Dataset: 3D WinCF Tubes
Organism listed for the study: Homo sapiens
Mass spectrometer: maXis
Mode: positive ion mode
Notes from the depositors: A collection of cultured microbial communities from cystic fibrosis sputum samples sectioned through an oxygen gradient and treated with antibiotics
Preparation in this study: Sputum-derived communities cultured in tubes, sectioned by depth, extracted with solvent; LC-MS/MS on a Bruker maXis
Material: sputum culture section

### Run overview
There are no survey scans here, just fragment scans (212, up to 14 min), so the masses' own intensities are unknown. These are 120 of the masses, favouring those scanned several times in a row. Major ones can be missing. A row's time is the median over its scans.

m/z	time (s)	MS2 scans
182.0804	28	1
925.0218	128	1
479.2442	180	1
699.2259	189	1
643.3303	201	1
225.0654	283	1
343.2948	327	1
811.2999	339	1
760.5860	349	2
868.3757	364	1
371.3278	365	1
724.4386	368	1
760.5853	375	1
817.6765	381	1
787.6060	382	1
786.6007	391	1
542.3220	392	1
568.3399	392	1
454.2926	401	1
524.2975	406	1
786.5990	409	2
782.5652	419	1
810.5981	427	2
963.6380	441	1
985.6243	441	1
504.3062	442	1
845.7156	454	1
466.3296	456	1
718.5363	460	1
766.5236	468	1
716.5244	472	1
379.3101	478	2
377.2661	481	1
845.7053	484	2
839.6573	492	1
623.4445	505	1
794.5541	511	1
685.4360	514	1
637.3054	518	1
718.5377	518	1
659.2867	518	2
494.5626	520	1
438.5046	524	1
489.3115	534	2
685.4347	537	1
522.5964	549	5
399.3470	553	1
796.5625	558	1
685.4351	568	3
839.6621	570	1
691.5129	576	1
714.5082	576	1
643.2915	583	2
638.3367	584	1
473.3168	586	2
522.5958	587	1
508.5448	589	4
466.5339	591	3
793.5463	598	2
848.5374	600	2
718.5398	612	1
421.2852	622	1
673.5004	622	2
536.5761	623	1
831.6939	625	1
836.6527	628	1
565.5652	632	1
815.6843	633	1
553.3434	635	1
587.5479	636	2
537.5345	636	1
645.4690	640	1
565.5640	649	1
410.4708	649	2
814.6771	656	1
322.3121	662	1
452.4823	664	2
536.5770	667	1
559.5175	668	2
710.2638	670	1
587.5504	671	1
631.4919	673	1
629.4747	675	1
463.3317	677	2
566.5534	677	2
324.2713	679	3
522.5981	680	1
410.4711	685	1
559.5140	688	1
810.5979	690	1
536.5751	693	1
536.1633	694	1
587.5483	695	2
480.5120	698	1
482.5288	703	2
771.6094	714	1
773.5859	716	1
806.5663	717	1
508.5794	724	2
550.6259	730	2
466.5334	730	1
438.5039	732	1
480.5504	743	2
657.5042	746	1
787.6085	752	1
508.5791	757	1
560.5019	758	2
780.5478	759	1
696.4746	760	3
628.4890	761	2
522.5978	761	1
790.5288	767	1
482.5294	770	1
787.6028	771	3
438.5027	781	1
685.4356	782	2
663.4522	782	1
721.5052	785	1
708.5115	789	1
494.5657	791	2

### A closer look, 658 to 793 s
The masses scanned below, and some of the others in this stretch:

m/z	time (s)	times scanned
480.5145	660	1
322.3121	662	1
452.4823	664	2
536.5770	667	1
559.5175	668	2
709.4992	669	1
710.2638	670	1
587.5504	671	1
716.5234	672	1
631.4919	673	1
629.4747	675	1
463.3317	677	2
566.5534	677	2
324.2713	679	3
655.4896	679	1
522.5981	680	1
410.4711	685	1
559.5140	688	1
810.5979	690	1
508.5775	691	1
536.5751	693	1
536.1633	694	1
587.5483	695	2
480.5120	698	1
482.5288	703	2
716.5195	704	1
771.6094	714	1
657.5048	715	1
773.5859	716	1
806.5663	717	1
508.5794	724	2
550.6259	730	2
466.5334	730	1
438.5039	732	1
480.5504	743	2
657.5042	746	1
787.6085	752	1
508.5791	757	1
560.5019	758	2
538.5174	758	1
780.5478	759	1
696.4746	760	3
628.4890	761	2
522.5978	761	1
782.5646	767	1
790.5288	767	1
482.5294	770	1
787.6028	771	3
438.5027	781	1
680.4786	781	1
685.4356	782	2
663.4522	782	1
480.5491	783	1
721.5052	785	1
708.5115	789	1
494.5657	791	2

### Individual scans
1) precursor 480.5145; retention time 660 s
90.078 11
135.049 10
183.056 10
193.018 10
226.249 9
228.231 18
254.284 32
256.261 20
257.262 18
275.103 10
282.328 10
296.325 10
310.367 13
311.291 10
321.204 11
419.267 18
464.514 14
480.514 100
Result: Ion formula probably C32H66NO+.

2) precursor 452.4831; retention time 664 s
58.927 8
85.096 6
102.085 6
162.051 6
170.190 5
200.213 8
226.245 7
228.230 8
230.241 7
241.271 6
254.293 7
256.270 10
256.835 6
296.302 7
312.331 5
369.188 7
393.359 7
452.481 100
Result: Ion formula probably C30H62NO+. A better scan would help confirm this.

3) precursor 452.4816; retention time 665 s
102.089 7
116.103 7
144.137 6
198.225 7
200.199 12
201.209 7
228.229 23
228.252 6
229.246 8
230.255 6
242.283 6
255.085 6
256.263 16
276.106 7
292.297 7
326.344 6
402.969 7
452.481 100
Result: Ion formula probably C30H62NO+.

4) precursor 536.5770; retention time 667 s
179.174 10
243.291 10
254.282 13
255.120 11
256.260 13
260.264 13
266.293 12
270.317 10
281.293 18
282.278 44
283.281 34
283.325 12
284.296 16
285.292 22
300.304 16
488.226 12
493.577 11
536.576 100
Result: Ion formula probably C36H74NO+.

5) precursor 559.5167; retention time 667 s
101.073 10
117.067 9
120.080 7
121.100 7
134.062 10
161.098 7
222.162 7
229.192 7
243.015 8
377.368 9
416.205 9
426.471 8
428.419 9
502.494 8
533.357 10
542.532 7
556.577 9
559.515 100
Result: Ion formula probably C34H68N2NaO2+. This ion alone may not settle the call.

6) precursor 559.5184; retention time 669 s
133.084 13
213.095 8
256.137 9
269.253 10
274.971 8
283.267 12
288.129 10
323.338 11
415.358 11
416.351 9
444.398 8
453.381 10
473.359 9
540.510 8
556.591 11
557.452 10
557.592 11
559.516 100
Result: Ion formula probably C34H68N2NaO2+. This ion alone may not settle the call.

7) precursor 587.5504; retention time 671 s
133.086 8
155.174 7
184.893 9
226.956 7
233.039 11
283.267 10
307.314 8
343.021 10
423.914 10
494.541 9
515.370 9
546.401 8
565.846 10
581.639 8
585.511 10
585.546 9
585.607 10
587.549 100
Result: Ion formula probably C36H72N2NaO2+. This ion alone may not settle the call.

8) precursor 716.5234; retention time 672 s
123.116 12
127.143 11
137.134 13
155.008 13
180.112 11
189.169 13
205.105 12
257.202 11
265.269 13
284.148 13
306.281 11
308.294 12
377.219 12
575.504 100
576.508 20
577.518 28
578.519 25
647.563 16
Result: Ion formula probably C39H75NO8P+.
Annotated peaks:
- 123.116 C9H15+
- 205.105 C9H17O5+
- 284.148 C14H22NO5+
- 308.294 C20H38NO+
- 575.504 C37H67O4+
- 577.518 C37H69O4+

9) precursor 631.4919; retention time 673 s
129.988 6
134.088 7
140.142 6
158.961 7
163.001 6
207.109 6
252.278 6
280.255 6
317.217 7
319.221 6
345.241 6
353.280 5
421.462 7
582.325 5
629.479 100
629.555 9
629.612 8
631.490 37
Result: Low-mass fragments fit 140.142 C9H18N+.

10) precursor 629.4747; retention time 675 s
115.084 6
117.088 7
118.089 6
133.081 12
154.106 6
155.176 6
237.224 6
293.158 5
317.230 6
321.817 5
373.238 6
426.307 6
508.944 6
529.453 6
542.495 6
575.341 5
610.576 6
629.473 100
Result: Ion formula probably C37H66NaO6+. This ion alone may not settle the call.

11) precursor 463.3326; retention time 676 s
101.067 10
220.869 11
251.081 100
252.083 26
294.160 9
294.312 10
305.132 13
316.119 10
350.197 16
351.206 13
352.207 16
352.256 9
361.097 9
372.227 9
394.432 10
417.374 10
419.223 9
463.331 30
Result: Ion formula probably C30H43N2O2+.
Chance of each structure for C30H42N2O2 [M+H]+:
- 1,4-bis(octylamino)anthracene-9,10-dione, CCCCCCCCNc1ccc(NCCCCCCCC)c2c1C(=O)c1ccccc1C2=O: 0.05
- 1-(2-ethylhexylamino)-4-(octylamino)anthracene-9,10-dione, CCCCCCCCNc1ccc(NCC(CC)CCCC)c2c1C(=O)c1ccccc1C2=O: 0.04
- 1,4-bis(2-ethylhexylamino)anthracene-9,10-dione, CCCCC(CC)CNc1ccc(NCC(CC)CCCC)c2c1C(=O)c1ccccc1C2=O: 0.04
- none of these: 0.87
Annotated peaks:
- 251.081 C15H11N2O2+
- 351.206 C22H27N2O2+
- 463.331 precursor

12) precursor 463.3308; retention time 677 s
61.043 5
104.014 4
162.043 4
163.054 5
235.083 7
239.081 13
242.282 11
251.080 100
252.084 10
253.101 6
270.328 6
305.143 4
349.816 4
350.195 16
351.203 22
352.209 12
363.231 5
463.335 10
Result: Ion formula probably C30H43N2O2+.
Chance of each structure for C30H42N2O2 [M+H]+:
- 1,4-bis(octylamino)anthracene-9,10-dione, CCCCCCCCNc1ccc(NCCCCCCCC)c2c1C(=O)c1ccccc1C2=O: 0.38
- 1,4-bis(2-ethylhexylamino)anthracene-9,10-dione, CCCCC(CC)CNc1ccc(NCC(CC)CCCC)c2c1C(=O)c1ccccc1C2=O: 0.11
- none of these: 0.51
Annotated peaks:
- 163.054 C13H7+
- 239.081 C14H11N2O2+
- 242.282 C16H36N+
- 251.080 C15H11N2O2+
- 253.101 C20H13+
- 351.203 C22H27N2O2+
- 363.231 C25H31O2+
- 463.335 precursor

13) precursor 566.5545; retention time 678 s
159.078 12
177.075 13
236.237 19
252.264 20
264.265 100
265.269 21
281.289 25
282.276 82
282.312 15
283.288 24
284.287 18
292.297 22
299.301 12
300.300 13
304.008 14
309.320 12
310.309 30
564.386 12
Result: Likely the lipid Cer 36:1;O2 (C36H71NO3, [M+H]+). A better scan would help confirm this.
Annotated peaks:
- 236.237 C16H30N+
- 264.265 C18H34N+
- 282.276 C18H36NO+
- 282.312 C19H40N+
- 292.297 C20H38N+
- 310.309 C20H40NO+

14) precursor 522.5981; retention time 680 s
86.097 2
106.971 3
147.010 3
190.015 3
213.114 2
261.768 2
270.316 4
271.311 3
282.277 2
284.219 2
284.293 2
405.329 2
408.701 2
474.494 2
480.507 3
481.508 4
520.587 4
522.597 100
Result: Ion formula probably C36H76N+.

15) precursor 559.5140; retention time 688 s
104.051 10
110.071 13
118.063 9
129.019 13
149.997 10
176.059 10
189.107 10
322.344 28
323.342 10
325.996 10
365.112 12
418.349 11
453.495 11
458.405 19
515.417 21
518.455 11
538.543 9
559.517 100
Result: Ion formula probably C34H68N2NaO2+. This ion alone may not settle the call.

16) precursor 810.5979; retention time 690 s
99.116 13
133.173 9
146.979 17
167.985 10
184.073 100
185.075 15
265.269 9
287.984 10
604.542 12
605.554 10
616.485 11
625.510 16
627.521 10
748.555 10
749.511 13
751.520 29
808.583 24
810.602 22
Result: C46H85NO8P+; most likely C46H84NO8P as [M+H]+. No structure assigned.
Annotated peaks:
- 99.116 C7H15+
- 604.542 C35H75NO4P+
- 616.485 C38H67NO3P+
- 625.510 C34H74O7P+
- 748.555 C44H79NO6P+ (loss of C2H6O2)
- 751.520 C43H76O8P+ (loss of C3H9N)
- 810.602 precursor

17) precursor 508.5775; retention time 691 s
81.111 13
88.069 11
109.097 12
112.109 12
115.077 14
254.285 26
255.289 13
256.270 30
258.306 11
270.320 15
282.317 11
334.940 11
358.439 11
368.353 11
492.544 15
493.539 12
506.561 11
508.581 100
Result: Ion formula probably C35H74N+. A better scan would help confirm this.

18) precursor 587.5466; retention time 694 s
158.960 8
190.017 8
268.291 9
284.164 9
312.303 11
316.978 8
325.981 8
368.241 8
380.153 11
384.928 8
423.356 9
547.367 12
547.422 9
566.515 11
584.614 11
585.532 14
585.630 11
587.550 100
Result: Composition C36H72N2NaO2+; not identified further. This ion alone may not settle the call.

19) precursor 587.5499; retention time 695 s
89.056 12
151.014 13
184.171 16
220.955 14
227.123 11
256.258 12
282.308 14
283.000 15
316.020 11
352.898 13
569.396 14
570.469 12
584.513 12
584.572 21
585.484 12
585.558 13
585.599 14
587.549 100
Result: Composition C36H72N2NaO2+; not identified further. This ion alone may not settle the call. Some main peaks are unassigned, so the spectrum may be mixed.

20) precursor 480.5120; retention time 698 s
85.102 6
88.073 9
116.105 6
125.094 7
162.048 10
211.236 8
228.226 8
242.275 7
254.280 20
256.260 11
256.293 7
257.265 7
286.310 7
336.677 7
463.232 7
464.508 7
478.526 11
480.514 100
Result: Ion formula probably C32H66NO+. A better scan would help confirm this.

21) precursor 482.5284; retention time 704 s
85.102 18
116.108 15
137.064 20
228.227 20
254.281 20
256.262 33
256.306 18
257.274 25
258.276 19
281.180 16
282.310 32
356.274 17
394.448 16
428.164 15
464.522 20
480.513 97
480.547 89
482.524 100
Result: Low-mass fragments fit 116.108 C6H14NO+, 85.102 C6H13+.

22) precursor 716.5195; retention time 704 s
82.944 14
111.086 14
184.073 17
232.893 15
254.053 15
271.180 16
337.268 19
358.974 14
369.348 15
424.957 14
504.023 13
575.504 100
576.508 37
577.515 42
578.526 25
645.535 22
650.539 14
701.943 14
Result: Ion formula probably C39H75NO8P+.

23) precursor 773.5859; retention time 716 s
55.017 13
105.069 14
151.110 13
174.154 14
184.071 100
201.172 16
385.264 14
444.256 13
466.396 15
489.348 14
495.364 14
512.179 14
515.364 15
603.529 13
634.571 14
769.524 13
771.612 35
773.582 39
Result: A weak lead: PC 34:3, C42H78NO8P, [M+NH4]+. A better scan would help confirm this.
Annotated peaks:
- 55.017 C3H3O+
- 105.069 C8H9+
- 773.582 precursor

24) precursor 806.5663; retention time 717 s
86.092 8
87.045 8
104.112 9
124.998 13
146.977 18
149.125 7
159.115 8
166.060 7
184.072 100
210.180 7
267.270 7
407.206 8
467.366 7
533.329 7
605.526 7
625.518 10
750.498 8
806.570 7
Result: C46H81NO8P+; most likely C46H80NO8P as [M+H]+. No structure assigned.
Annotated peaks:
- 159.115 C12H15+
- 267.270 C18H35O+
- 467.366 C28H52O3P+
- 750.498 C42H73NO8P+ (loss of C4H8)
- 806.570 precursor

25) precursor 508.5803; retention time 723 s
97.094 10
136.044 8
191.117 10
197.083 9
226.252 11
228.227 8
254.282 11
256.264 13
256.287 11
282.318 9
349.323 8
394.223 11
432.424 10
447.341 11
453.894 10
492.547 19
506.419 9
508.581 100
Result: Ion formula probably C35H74N+. A better scan would help confirm this.

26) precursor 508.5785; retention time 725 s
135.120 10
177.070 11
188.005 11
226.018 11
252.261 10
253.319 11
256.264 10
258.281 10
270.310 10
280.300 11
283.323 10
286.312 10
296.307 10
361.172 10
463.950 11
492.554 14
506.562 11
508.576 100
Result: Ion formula probably C35H74N+. A better scan would help confirm this.

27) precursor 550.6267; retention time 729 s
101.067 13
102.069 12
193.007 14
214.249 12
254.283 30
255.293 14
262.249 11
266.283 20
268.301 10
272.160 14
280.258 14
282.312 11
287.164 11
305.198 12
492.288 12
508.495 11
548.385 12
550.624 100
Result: Ion formula probably C38H80N+.

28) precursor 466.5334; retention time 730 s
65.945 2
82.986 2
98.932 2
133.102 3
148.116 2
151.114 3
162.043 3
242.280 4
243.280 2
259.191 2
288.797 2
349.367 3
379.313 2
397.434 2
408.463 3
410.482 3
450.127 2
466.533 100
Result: Ion formula probably C32H68N+. A better scan would help confirm this.

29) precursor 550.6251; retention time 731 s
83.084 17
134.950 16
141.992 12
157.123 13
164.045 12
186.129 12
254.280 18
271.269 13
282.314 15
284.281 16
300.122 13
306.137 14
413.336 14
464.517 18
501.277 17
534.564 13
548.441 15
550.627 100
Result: Ion formula probably C38H80N+. A better scan would help confirm this. Some main peaks are unassigned, so the spectrum may be mixed.

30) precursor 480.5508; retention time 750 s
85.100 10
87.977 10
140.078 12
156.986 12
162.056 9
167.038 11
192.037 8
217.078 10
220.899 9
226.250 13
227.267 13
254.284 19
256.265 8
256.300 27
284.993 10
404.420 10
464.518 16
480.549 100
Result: Ion formula probably C33H70N+.

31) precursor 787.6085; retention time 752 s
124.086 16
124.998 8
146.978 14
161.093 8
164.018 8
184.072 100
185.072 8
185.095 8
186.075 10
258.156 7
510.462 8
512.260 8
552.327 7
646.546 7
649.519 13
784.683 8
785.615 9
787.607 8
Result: Ion formula probably C44H85NO8P+. What was isolated is the M+1 isotope of that ion.

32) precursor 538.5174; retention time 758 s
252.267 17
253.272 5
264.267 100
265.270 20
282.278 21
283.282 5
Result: [M+H]+ of Cer 18:1;O2/16:0, C34H67NO3 (rule-based lipid annotation).
Annotated peaks:
- 252.267 C17H34N+
- 264.267 C18H34N+
- 282.278 C18H36NO+

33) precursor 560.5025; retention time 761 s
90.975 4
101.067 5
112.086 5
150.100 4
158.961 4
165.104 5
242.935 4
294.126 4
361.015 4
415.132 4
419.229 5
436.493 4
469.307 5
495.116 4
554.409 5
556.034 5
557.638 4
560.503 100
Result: Appears at about the same time as scan 32, and together they fit one molecule, C34H67NO3, as [M+H]+ there and [M+Na]+ here. That would make the ion C34H67NNaO3+.

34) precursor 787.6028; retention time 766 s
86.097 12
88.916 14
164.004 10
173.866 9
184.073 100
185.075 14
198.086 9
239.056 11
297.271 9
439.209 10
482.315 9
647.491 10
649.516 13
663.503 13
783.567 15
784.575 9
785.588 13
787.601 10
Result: Ion formula probably C43H84N2O8P+.
Annotated peaks:
- 86.097 C5H12N+
- 787.601 precursor

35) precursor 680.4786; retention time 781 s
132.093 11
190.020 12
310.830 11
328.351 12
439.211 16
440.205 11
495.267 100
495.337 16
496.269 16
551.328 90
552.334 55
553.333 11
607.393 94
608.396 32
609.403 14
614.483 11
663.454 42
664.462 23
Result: Likely Tris(2,4-di-tert-butylphenyl)phosphate, CC(C)(C)c1ccc(OP(=O)(Oc2ccc(C(C)(C)C)cc2C(C)(C)C)Oc2ccc(C(C)(C)C)cc2C(C)(C)C)c(C(C)(C)C)c1 (C42H63O4P, [M+NH4]+).
Chance of each structure for C42H63O4P [M+NH4]+:
- Tris(2,4-di-tert-butylphenyl)phosphate, CC(C)(C)c1ccc(OP(=O)(Oc2ccc(C(C)(C)C)cc2C(C)(C)C)Oc2ccc(C(C)(C)C)cc2C(C)(C)C)c(C(C)(C)C)c1: 0.75
- none of these: 0.25
Annotated peaks:
- 495.267 C30H40O4P+
- 551.328 C34H48O4P+
- 607.393 C38H56O4P+ (loss of C4H11N)
- 609.403 C38H58O4P+ (loss of C4H9N)
- 663.454 C42H64O4P+ (loss of NH3)

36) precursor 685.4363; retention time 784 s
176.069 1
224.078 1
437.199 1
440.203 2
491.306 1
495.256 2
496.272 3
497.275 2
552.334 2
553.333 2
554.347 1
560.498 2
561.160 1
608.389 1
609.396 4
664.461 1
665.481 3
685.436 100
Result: Elutes with scan 35, and together they fit one molecule, C42H63O4P, as [M+NH4]+ there and [M+Na]+ here. The ion is then C42H63NaO4P+.

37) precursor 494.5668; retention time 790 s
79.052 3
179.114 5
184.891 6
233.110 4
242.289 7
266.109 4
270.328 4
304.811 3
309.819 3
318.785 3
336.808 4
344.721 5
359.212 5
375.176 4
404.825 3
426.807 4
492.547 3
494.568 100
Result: Ion formula probably C34H72N+. A better scan would help confirm this.

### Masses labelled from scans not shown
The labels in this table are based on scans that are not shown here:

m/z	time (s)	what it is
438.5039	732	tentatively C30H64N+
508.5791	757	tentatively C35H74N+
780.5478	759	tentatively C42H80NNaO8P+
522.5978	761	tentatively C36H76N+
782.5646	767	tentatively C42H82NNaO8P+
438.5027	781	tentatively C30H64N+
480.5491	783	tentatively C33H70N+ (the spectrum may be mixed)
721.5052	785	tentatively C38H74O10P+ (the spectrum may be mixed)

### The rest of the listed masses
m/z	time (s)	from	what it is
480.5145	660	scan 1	tentatively C32H66NO+
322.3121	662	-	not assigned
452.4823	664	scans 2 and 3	tentatively C30H62NO+
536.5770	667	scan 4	tentatively C36H74NO+
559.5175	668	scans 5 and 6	tentatively C34H68N2NaO2+
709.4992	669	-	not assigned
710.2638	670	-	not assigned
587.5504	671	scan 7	tentatively C36H72N2NaO2+
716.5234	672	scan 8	tentatively C39H75NO8P+
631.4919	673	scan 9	not assigned
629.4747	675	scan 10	tentatively C37H66NaO6+
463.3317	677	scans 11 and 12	tentatively C30H43N2O2+
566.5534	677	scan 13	likely Cer 36:1;O2, C36H71NO3 [M+H]+
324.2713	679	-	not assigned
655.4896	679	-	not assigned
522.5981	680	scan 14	tentatively C36H76N+
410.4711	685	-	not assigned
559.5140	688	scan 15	tentatively C34H68N2NaO2+
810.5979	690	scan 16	probably C46H84NO8P [M+H]+
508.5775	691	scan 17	tentatively C35H74N+
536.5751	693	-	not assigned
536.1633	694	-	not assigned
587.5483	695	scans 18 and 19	probably C36H72N2NaO2+
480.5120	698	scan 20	tentatively C32H66NO+
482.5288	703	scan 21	not assigned
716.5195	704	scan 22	tentatively C39H75NO8P+
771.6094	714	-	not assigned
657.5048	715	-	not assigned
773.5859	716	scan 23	tentatively PC 34:3, C42H78NO8P [M+NH4]+
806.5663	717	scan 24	probably C46H80NO8P [M+H]+
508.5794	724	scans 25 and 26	tentatively C35H74N+
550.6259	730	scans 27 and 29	tentatively C38H80N+
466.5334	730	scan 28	tentatively C32H68N+
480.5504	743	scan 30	tentatively C33H70N+
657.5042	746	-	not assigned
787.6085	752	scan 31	perhaps an isotope peak of C44H85NO8P+
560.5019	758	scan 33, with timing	probably [M+Na]+ of the molecule that gives 538.5174 (Cer 18:1;O2/16:0)
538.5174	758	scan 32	Cer 18:1;O2/16:0, C34H67NO3 [M+H]+
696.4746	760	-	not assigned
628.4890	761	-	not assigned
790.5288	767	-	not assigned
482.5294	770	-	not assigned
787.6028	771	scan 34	tentatively C43H84N2O8P+
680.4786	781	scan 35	likely Tris(2,4-di-tert-butylphenyl)phosphate, C42H63O4P [M+NH4]+, usually a lab contaminant
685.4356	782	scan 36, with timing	probably [M+Na]+ of the molecule that gives 680.4786 (likely Tris(2,4-di-tert-butylphenyl)phosphate), usually a lab contaminant
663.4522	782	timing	probably [M+H]+ of the molecule that gives 680.4786 (likely Tris(2,4-di-tert-butylphenyl)phosphate), usually a lab contaminant
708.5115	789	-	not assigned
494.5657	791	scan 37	tentatively C34H72N+

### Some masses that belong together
- At 758 s, 2 masses probably come from one molecule, Cer 18:1;O2/16:0 (C34H67NO3): 538.5174 [M+H]+ and 560.5019 [M+Na]+.
- At 781 s, 3 masses probably come from one molecule, likely Tris(2,4-di-tert-butylphenyl)phosphate (C42H63O4P), usually a lab contaminant: 680.4786 [M+NH4]+, 663.4522 [M+H]+ and 685.4356 [M+Na]+.